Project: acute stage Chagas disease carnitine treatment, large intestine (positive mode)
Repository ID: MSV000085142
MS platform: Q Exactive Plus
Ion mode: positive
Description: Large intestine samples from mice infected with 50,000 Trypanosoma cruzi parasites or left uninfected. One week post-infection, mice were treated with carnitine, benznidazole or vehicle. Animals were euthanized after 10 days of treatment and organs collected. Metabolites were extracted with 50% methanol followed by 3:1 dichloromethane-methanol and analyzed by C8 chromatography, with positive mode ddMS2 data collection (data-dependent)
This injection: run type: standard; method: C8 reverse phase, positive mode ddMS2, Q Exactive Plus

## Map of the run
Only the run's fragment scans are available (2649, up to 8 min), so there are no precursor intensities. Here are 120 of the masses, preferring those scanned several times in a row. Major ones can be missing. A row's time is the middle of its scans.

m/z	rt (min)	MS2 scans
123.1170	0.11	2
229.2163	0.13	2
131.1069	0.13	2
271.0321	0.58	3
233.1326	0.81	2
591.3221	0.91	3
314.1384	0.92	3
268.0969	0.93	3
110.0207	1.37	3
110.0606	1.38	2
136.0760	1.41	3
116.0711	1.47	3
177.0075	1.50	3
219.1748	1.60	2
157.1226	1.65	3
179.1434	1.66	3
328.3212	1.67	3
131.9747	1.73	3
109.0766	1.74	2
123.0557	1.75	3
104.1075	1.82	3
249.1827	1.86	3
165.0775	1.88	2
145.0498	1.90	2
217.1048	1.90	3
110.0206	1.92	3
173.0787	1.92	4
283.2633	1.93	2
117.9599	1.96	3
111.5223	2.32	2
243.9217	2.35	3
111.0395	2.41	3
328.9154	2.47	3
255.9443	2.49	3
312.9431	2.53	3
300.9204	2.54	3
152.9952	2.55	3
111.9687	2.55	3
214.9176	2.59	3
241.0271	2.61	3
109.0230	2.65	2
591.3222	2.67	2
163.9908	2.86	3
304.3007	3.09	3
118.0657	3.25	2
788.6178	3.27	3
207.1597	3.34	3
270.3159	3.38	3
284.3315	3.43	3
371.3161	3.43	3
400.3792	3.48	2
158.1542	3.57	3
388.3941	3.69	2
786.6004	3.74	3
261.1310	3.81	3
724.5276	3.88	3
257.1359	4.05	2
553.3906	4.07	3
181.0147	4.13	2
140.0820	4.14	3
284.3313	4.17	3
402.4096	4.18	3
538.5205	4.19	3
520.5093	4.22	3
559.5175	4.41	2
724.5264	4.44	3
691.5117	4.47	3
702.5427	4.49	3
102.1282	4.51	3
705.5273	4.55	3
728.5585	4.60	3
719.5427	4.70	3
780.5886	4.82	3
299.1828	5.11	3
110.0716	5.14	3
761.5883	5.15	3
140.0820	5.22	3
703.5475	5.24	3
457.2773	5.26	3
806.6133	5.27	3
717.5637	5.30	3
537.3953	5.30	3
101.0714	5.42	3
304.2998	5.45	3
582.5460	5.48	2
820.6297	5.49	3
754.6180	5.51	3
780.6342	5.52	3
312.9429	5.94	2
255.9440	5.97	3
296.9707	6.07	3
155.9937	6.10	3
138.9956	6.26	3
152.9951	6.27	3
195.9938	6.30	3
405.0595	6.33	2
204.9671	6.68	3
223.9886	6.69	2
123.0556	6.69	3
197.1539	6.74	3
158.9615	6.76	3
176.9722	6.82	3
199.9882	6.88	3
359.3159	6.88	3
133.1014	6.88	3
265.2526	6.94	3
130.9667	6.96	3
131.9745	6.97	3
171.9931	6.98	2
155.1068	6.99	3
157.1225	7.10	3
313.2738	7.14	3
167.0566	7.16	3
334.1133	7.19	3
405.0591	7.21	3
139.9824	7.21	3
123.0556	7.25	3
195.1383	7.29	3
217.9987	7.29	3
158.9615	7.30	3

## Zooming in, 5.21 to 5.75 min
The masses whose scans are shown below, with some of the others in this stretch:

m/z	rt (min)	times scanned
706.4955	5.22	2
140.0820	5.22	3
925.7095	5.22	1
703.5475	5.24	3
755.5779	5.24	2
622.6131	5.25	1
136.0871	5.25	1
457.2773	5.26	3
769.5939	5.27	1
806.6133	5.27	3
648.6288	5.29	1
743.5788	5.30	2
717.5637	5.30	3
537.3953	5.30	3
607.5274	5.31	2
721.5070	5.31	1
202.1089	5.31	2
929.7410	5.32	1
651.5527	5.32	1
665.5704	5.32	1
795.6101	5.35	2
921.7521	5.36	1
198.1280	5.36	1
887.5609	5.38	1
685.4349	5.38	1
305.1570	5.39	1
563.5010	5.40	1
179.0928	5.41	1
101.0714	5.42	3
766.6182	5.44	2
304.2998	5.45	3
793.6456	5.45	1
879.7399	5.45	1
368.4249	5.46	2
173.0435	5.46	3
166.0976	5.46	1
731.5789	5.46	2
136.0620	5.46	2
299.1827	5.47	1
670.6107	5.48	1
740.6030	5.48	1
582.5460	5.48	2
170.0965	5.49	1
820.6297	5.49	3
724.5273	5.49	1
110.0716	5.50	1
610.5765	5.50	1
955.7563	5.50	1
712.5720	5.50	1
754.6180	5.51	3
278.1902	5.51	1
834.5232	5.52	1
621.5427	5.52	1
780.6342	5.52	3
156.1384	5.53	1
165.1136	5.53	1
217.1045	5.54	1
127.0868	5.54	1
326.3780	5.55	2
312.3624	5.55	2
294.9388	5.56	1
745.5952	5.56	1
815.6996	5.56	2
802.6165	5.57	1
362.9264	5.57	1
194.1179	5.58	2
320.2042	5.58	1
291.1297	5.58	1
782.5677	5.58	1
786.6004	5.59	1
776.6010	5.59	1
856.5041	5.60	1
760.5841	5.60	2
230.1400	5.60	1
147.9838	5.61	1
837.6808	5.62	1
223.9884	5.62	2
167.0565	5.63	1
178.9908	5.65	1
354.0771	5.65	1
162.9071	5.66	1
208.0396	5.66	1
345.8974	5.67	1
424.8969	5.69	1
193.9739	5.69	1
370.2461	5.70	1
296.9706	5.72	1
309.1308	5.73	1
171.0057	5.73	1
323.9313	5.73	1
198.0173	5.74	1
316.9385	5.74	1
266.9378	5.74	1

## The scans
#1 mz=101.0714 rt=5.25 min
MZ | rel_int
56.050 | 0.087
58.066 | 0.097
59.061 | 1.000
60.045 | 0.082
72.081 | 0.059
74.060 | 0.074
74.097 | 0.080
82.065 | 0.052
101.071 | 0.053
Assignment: Ion C4H9N2O+, likely [M+H]+ of C4H8N2O; structure open. Confidence 0.81.
Assigned peaks:
  56.050 C3H6N+ (loss of CH3NO)
  58.066 C3H8N+ (loss of HNCO)
  59.061 C2H7N2+ (loss of C2H2O)
  60.045 C2H6NO+ (loss of C2H3N)
  74.060 C3H8NO+ (loss of HCN)
  101.071 precursor

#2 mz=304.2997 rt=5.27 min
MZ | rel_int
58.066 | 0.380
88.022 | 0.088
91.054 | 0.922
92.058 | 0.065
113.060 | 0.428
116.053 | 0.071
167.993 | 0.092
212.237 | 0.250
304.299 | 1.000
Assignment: Benzododecinium, CCCCCCCCCCCC[N+](C)(C)Cc1ccccc1 or a close isomer (C21H38N, [M]+). Confidence 0.95. Likely class: Benzene and substituted derivatives.
Assigned peaks:
  58.066 C3H8N+
  91.054 C7H7+
  304.299 precursor

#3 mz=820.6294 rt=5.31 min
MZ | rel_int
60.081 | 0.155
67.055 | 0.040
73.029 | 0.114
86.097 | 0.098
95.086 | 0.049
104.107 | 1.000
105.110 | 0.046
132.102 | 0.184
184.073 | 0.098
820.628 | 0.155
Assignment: Low-mass fragments fit 104.107 C5H14NO+, 86.097 C5H12N+, 73.029 C3H5O2+, 60.081 C3H10N+.

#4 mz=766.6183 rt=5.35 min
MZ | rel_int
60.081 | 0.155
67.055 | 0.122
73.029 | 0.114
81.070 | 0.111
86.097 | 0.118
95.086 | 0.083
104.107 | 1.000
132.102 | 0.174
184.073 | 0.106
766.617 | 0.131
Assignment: Low-mass fragments fit 104.107 C5H14NO+, 95.086 C7H11+, 86.097 C5H12N+, 81.070 C6H9+, 73.029 C3H5O2+, 67.055 C5H7+, 60.081 C3H10N+.

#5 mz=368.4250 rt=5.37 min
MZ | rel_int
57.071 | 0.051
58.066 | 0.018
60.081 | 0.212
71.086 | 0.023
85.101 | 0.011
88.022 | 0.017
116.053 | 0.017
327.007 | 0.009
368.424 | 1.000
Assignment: Composition C25H54N+; not identified further. Confidence 0.99.
Assigned peaks:
  57.071 C4H9+
  58.066 C3H8N+
  60.081 C3H10N+
  71.086 C5H11+
  85.101 C6H13+
  368.424 precursor

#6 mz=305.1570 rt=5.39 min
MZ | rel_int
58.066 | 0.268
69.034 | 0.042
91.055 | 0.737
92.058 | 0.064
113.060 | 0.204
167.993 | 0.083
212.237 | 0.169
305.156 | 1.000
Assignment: Low-mass fragments fit 91.055 C7H7+, 69.034 C4H5O+, 58.066 C3H8N+.

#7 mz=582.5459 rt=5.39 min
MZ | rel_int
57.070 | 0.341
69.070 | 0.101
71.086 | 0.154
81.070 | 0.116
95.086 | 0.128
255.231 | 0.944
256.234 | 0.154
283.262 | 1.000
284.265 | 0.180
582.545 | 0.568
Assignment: Tentative composition C36H72NO4+.

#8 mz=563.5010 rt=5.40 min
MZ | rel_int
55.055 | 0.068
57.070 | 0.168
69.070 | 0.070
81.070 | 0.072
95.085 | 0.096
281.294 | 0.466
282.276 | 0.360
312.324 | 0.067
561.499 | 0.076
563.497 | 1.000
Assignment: Low-mass fragments fit 95.085 C7H11+, 81.070 C6H9+, 69.070 C5H9+, 57.070 C4H9+, 55.055 C4H7+.

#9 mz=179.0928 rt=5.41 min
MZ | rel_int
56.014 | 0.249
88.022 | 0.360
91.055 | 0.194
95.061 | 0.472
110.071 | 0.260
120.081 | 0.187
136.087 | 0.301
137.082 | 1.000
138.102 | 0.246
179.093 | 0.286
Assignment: Composition C8H11N4O+; not identified further. Confidence 0.91.
Candidates for C8H10N4O [M+H]+, with the chance of each:
  7% 5-methyl-3-[(4-methylpyrazol-1-yl)methyl]-1,2,4-oxadiazole, Cc1cnn(Cc2noc(C)n2)c1
  5% 5-methyl-3-[(5-methylpyrazol-1-yl)methyl]-1,2,4-oxadiazole, Cc1nc(Cn2nccc2C)no1
  88% something else
Assigned peaks:
  56.014 C2H2NO+
  95.061 C5H7N2+ (loss of C3H4N2O)
  110.071 C5H8N3+ (loss of C3H3NO)
  136.087 C7H10N3+ (loss of HNCO)
  137.082 C6H9N4+ (loss of C2H2O)
  179.093 precursor

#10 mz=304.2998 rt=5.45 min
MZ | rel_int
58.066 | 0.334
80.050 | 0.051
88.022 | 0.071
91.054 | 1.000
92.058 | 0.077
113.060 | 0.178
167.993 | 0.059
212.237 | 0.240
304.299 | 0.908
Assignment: Benzododecinium, CCCCCCCCCCCC[N+](C)(C)Cc1ccccc1 or a close isomer (C21H38N, [M]+). Confidence 0.96. Likely class: Benzene and substituted derivatives.
Assigned peaks:
  58.066 C3H8N+
  80.050 C5H6N+
  91.054 C7H7+
  212.237 C14H30N+ (loss of C7H8)
  304.299 precursor

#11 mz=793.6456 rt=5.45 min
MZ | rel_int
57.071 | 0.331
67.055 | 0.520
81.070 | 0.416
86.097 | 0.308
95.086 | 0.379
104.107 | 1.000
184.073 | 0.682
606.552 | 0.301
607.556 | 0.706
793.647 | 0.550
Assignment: Low-mass fragments fit 104.107 C5H14NO+, 95.086 C7H11+, 86.097 C5H12N+, 81.070 C6H9+, 67.055 C5H7+, 57.071 C4H9+.

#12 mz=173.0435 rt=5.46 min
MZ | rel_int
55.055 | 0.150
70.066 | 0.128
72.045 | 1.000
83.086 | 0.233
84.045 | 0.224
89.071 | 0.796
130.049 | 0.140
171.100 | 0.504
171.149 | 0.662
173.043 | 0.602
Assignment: Composition C6H6N4NaO+; not identified further. Another ion of the same compound would help confirm this.

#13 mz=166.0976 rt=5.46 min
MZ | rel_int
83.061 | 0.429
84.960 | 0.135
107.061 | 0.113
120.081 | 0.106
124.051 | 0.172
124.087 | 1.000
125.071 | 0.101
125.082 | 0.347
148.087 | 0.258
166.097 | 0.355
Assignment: Ion C8H12N3O+, likely [M+H]+ of C8H11N3O; structure open. Confidence 0.85.
Candidates for C8H11N3O [M+H]+, with the chance of each:
  9% N-(2,5-dimethylpyrimidin-4-yl)acetamide, CC(=O)Nc1nc(C)ncc1C (in silico)
  4% CC(=O)Nc1cnc(C)nc1C (in silico)
  4% CC(=O)Nc1nc(C)cnc1C (in silico)
  83% something else
Assigned peaks:
  83.061 C4H7N2+ (loss of C4H5NO)
  107.061 C6H7N2+ (loss of C2H5NO)
  124.051 C5H6N3O+ (loss of C3H6)
  124.087 C6H10N3+ (loss of C2H2O)
  125.071 C6H9N2O+ (loss of C2H3N)
  148.087 C8H10N3+ (loss of H2O)
  166.097 precursor

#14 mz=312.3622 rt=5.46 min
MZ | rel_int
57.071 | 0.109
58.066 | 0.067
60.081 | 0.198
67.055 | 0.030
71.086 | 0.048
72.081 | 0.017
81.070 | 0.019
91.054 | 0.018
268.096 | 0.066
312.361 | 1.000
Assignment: Composition C21H46N+; not identified further. Confidence 0.99.
Candidates for C21H46N [M]+, with the chance of each:
  33% trimethyl(octadecyl)azanium, CCCCCCCCCCCCCCCCCC[N+](C)(C)C
  67% something else
Assigned peaks:
  57.071 C4H9+
  58.066 C3H8N+
  60.081 C3H10N+
  71.086 C5H11+
  72.081 C4H10N+
  312.361 precursor

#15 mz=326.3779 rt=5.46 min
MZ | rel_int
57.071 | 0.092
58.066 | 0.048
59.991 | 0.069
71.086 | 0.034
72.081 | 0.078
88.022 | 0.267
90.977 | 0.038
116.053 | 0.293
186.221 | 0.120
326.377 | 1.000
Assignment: Low-mass fragments fit 72.081 C4H10N+, 71.086 C5H11+, 58.066 C3H8N+, 57.071 C4H9+.

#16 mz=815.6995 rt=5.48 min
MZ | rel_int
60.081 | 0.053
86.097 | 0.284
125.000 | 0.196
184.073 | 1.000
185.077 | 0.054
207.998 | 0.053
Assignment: SM 42:1;O2, C47H95N2O6P, [M+H]+; sphingomyelin by its class-specific fragments. Sum composition; the individual chains are not resolved.
Assigned peaks:
  60.081 C3H10N+
  86.097 C5H12N+
  125.000 C2H6O4P+
  184.073 C5H15NO4P+

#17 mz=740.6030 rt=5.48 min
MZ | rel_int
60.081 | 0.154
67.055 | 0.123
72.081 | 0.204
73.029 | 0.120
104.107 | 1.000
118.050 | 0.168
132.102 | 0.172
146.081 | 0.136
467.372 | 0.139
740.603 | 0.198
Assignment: Tentative composition C43H82NO8+. Confidence 0.78.
Assigned peaks:
  60.081 C3H10N+
  67.055 C5H7+
  72.081 C4H10N+
  73.029 C3H5O2+
  104.107 C5H14NO+
  118.050 C4H8NO3+
  132.102 C6H14NO2+
  146.081 C6H12NO3+
  467.372 C28H51O5+
  740.603 precursor

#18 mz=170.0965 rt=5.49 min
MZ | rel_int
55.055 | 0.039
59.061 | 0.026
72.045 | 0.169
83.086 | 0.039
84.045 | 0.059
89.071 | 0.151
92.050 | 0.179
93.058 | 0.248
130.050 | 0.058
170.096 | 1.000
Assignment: Composition C12H12N+; not identified further.

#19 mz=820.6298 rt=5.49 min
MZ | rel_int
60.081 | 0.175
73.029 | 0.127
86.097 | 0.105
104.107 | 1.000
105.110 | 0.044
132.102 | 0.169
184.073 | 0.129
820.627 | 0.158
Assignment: Low-mass fragments fit 104.107 C5H14NO+, 86.097 C5H12N+, 73.029 C3H5O2+, 60.081 C3H10N+.

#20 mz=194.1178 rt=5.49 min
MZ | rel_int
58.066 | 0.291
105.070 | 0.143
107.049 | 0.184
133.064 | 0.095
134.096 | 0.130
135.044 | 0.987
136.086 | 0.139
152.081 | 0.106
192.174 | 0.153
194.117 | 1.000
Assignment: Composition C11H16NO2+; not identified further. Confidence 1.00.
Assigned peaks:
  58.066 C3H8N+
  105.070 C8H9+ (loss of C3H7NO2)
  107.049 C7H7O+ (loss of C4H9NO)
  133.064 C9H9O+ (loss of C2H7NO)
  134.096 C9H12N+ (loss of C2H4O2)
  135.044 C8H7O2+ (loss of C3H9N)
  194.117 precursor

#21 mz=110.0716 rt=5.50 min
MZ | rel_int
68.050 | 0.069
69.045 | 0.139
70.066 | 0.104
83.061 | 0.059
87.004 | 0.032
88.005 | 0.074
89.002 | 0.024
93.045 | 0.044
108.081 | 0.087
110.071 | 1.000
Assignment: Composition C5H8N3+; not identified further. Confidence 1.00.
Assigned peaks:
  68.050 C4H6N+ (loss of CH2N2)
  69.045 C3H5N2+ (loss of C2H3N)
  70.066 C4H8N+ (loss of CN2)
  83.061 C4H7N2+ (loss of HCN)
  93.045 C5H5N2+ (loss of NH3)
  110.071 precursor

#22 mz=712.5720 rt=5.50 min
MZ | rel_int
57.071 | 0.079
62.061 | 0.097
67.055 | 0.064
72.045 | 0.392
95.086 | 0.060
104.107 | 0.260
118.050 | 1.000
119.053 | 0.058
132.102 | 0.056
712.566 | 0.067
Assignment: Candidate ion formulas, none certain: C41H78NO8+, score 0.87. The first would be C41H77NO8 as [M+H]+. Under C41H78NO8+: fragments: 132.102 C6H14NO2+, 118.050 C4H8NO3+, 104.107 C5H14NO+, 95.086 C7H11+, 72.045 C3H6NO+, 67.055 C5H7+, 62.061 C2H8NO+, 57.071 C4H9+.

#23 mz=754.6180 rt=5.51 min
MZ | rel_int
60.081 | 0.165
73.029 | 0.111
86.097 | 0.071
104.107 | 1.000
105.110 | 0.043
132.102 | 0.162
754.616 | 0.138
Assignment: Tentative composition C44H84NO8+.
Assigned peaks:
  60.081 C3H10N+
  73.029 C3H5O2+
  86.097 C5H12N+
  104.107 C5H14NO+
  132.102 C6H14NO2+
  754.616 precursor

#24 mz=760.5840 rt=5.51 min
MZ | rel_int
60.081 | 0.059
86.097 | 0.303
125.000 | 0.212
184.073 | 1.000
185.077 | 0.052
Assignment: Fragments are those of a phosphatidylcholine. Mass fits PC 34:1, C42H82NO8P, as [M+H]+.
Assigned peaks:
  60.081 C3H10N+
  86.097 C5H12N+
  125.000 C2H6O4P+
  184.073 C5H15NO4P+

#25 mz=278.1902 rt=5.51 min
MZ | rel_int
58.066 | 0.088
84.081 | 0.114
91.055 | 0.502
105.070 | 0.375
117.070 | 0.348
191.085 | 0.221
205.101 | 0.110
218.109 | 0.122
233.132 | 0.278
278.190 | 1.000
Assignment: Composition C20H24N+; not identified further. Confidence 1.00. Likely class: Dibenzocycloheptenes.
Assigned peaks:
  58.066 C3H8N+
  84.081 C5H10N+
  91.055 C7H7+
  105.070 C8H9+
  117.070 C9H9+
  191.085 C15H11+ (loss of C5H13N)
  205.101 C16H13+ (loss of C4H11N)
  218.109 C17H14+•
  233.132 C18H17+ (loss of C2H7N)
  278.190 precursor

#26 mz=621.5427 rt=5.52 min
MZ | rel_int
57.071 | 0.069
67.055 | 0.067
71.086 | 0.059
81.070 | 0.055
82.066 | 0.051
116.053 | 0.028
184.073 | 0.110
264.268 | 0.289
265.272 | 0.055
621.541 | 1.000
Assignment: Low-mass fragments fit 82.066 C5H8N+, 81.070 C6H9+, 71.086 C5H11+, 67.055 C5H7+, 57.071 C4H9+.

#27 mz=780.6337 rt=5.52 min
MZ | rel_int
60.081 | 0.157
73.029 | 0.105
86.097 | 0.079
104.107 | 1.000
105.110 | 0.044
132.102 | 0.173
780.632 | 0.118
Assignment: Ion C46H86NO8+, likely [M]+ of C46H86NO8; structure open. Confidence 0.90. Likely class: Glycerolipids.
Assigned peaks:
  60.081 C3H10N+
  73.029 C3H5O2+
  86.097 C5H12N+
  104.107 C5H14NO+
  132.102 C6H14NO2+
  780.632 precursor

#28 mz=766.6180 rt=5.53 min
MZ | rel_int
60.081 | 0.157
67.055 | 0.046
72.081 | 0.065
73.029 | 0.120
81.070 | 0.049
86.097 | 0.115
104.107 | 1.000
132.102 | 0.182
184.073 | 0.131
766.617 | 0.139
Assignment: Ion C45H84NO8+, likely [M+H]+ of C45H83NO8; structure open. Confidence 0.84.
Assigned peaks:
  60.081 C3H10N+
  67.055 C5H7+
  72.081 C4H10N+
  73.029 C3H5O2+
  81.070 C6H9+
  86.097 C5H12N+
  104.107 C5H14NO+
  132.102 C6H14NO2+
  766.617 precursor

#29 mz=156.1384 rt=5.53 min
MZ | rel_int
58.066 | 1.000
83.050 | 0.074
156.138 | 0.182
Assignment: Likely Triacetonamine, CC1(C)CC(=O)CC(C)(C)N1 (C9H17NO, [M+H]+). Confidence 0.83. Likely class: Piperidines.
Candidates for C9H17NO [M+H]+, with the chance of each:
  83% Triacetonamine, CC1(C)CC(=O)CC(C)(C)N1
  17% something else
Assigned peaks:
  58.066 C3H8N+ (loss of C6H10O)
  83.050 C5H7O+ (loss of C4H11N)
  156.138 precursor

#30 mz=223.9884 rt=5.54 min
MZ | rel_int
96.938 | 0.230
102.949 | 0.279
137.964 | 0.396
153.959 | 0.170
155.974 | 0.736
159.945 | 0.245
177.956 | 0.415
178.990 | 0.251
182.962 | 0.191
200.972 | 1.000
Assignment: Reads as inorganic or metal-containing ion. Confidence 0.80.

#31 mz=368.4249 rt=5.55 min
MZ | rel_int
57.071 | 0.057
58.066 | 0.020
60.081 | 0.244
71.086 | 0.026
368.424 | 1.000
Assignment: Composition C25H54N+; not identified further. Confidence 0.99. Likely class: Organonitrogen compounds.
Assigned peaks:
  57.071 C4H9+
  58.066 C3H8N+
  60.081 C3H10N+
  71.086 C5H11+
  368.424 precursor

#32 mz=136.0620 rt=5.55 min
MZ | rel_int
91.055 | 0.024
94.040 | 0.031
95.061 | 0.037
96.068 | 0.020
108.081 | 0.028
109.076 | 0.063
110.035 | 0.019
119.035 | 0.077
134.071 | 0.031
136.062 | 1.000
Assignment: Composition C5H6N5+; not identified further.

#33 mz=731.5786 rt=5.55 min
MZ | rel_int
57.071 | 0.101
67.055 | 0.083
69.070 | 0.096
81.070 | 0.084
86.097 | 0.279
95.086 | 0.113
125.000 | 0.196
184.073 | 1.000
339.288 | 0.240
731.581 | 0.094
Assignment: Tentative composition C41H81NO7P+. The selected precursor is its M+1 isotope peak. Confidence 0.63.

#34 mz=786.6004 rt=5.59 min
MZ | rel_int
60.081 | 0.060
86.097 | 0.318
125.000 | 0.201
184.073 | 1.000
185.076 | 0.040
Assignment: Composition C44H85NO8P+; not identified further. Confidence 1.00. Likely class: Glycerophospholipids.
Assigned peaks:
  60.081 C3H10N+
  86.097 C5H12N+
  125.000 C2H6O4P+
  184.073 C5H15NO4P+

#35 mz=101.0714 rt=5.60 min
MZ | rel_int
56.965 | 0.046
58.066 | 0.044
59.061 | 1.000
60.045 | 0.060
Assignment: Ion C4H9N2O+, likely [M+H]+ of C4H8N2O; structure open. Confidence 0.90. Likely class: Carboxylic acids and derivatives.
Candidates for C4H8N2O [M+H]+, with the chance of each:
  20% CC(=O)N(C)C=N (in silico)
  80% something else
Assigned peaks:
  58.066 C3H8N+ (loss of HNCO)
  59.061 C2H7N2+ (loss of C2H2O)
  60.045 C2H6NO+ (loss of C2H3N)

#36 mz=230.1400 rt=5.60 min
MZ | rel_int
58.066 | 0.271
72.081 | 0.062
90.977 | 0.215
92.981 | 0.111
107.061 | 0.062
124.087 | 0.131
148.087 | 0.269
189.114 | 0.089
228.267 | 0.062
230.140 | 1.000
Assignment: Tentative composition C12H16N5+. Confidence 0.61.
Assigned peaks:
  58.066 C3H8N+
  72.081 C4H10N+
  107.061 C6H7N2+
  124.087 C6H10N3+
  148.087 C8H10N3+ (loss of C4H6N2)
  189.114 C10H13N4+ (loss of C2H3N)
  230.140 precursor

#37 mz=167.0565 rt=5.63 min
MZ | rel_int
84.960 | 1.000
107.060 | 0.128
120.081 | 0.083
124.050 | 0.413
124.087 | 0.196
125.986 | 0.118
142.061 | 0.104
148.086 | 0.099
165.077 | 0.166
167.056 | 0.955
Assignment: Ion C6H7N4O2+, likely [M+H]+ of C6H6N4O2; structure open. Much of the strong signal is not assigned to this ion.

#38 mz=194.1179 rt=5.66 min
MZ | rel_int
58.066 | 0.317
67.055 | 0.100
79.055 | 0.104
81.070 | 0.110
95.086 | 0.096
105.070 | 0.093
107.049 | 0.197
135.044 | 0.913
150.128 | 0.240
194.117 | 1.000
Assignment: Composition C11H16NO2+; not identified further. Confidence 0.97.
Assigned peaks:
  58.066 C3H8N+
  67.055 C5H7+
  79.055 C6H7+
  81.070 C6H9+
  95.086 C7H11+ (loss of C4H5NO2)
  105.070 C8H9+ (loss of C3H7NO2)
  107.049 C7H7O+ (loss of C4H9NO)
  135.044 C8H7O2+ (loss of C3H9N)
  150.128 C10H16N+ (loss of CO2)
  194.117 precursor

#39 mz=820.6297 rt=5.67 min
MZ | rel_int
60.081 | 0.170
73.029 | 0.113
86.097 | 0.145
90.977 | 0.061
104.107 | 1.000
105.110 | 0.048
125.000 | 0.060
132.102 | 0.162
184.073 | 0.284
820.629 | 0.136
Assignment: Low-mass fragments fit 104.107 C5H14NO+, 86.097 C5H12N+, 73.029 C3H5O2+, 60.081 C3H10N+.

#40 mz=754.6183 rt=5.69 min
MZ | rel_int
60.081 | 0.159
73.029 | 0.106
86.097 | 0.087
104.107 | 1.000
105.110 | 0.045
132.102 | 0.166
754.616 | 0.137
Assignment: Tentative composition C44H84NO8+.
Assigned peaks:
  60.081 C3H10N+
  73.029 C3H5O2+
  86.097 C5H12N+
  104.107 C5H14NO+
  132.102 C6H14NO2+
  754.616 precursor

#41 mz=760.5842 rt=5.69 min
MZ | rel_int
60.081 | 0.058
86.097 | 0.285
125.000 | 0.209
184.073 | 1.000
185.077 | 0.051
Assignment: PC 34:1, C42H82NO8P, [M+H]+; phosphatidylcholine by its class-specific fragments. Sum composition; the individual chains are not resolved.
Assigned peaks:
  60.081 C3H10N+
  86.097 C5H12N+
  125.000 C2H6O4P+
  184.073 C5H15NO4P+

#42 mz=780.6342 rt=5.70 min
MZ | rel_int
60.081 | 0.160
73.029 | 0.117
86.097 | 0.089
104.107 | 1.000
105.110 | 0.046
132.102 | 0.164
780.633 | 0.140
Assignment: Ion C46H86NO8+, likely [M]+ of C46H86NO8; structure open. Confidence 0.90.
Assigned peaks:
  60.081 C3H10N+
  73.029 C3H5O2+
  86.097 C5H12N+
  104.107 C5H14NO+
  132.102 C6H14NO2+
  780.633 precursor

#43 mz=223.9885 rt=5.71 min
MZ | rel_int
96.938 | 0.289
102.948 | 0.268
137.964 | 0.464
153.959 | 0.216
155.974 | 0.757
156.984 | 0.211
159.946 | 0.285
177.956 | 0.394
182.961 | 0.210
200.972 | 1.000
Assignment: Reads as inorganic or metal-containing ion. Confidence 0.80.

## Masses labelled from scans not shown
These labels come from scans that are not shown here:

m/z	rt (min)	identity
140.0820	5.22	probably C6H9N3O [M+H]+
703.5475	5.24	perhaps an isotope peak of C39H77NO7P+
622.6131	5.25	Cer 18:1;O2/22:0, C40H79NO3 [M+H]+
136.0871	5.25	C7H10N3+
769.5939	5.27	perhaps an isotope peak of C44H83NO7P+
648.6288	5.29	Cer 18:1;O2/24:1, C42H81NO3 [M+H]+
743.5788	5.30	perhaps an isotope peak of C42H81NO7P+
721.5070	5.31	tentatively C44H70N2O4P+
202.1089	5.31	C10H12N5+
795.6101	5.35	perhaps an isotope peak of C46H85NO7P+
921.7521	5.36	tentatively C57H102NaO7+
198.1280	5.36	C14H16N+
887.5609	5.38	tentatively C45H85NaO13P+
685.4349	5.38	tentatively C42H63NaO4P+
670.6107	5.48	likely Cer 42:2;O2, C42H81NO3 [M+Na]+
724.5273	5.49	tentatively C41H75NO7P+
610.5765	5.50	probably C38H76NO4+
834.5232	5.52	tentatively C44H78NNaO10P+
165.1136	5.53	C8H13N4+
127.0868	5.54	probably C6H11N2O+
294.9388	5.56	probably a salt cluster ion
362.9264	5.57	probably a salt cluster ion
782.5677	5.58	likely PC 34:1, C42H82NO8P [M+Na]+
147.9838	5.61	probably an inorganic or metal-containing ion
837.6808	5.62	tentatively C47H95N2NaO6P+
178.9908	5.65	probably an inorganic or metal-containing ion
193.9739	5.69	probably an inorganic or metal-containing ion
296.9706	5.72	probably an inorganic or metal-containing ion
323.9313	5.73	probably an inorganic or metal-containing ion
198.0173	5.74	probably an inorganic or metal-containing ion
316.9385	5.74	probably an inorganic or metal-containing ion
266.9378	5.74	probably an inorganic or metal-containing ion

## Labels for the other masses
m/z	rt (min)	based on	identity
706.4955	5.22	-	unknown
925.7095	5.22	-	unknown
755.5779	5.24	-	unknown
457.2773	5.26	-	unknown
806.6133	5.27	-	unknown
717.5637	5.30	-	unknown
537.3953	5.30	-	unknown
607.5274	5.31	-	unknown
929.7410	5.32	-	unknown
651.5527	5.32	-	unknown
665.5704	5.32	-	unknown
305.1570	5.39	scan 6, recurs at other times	unknown (perhaps background, or a peak's tail)
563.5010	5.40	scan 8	unknown
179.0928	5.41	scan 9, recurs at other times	C8H11N4O+ (perhaps background, or a peak's tail)
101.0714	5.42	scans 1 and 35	probably C4H8N2O [M+H]+
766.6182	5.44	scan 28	probably C45H83NO8 [M+H]+
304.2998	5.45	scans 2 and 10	Benzododecinium or an isomer, C21H38N [M]+, usually a lab contaminant
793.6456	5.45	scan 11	unknown
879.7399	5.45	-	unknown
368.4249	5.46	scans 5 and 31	C25H54N+
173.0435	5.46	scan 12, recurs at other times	probably C6H6N4NaO+ (perhaps background, or a peak's tail)
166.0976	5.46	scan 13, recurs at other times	probably C8H11N3O [M+H]+ (perhaps background, or a peak's tail)
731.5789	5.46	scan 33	perhaps an isotope peak of C41H81NO7P+
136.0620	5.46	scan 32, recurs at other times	probably C5H6N5+ (perhaps background, or a peak's tail)
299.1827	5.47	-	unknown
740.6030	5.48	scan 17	tentatively C43H82NO8+
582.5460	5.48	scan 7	tentatively C36H72NO4+
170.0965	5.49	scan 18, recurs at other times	probably C12H12N+ (perhaps background, or a peak's tail)
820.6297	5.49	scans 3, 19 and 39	unknown
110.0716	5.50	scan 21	C5H8N3+
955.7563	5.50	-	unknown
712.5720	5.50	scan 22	unknown
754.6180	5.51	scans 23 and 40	tentatively C44H84NO8+
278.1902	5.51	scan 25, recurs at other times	C20H24N+ (perhaps background, or a peak's tail)
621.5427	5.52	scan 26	unknown
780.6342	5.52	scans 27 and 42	probably C46H86NO8 [M]+
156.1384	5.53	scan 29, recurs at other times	likely Triacetonamine, C9H17NO [M+H]+, usually a lab contaminant (perhaps background, or a peak's tail)
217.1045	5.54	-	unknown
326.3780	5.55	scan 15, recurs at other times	unknown (perhaps background, or a peak's tail)
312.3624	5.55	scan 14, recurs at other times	C21H46N+ (perhaps background, or a peak's tail)
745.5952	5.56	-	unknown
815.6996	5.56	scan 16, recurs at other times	SM 42:1;O2, C47H95N2O6P [M+H]+ (perhaps background, or a peak's tail)
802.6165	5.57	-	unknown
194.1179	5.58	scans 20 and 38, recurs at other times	C11H16NO2+ (perhaps background, or a peak's tail)
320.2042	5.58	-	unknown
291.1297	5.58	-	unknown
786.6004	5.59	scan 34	C44H85NO8P+
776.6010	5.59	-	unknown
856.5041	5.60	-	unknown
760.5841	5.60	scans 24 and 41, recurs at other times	PC 34:1, C42H82NO8P [M+H]+ (perhaps background, or a peak's tail)
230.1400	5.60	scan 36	tentatively C12H16N5+
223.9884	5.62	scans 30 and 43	probably an inorganic or metal-containing ion
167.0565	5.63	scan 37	probably C6H6N4O2 [M+H]+ (the spectrum may be mixed)
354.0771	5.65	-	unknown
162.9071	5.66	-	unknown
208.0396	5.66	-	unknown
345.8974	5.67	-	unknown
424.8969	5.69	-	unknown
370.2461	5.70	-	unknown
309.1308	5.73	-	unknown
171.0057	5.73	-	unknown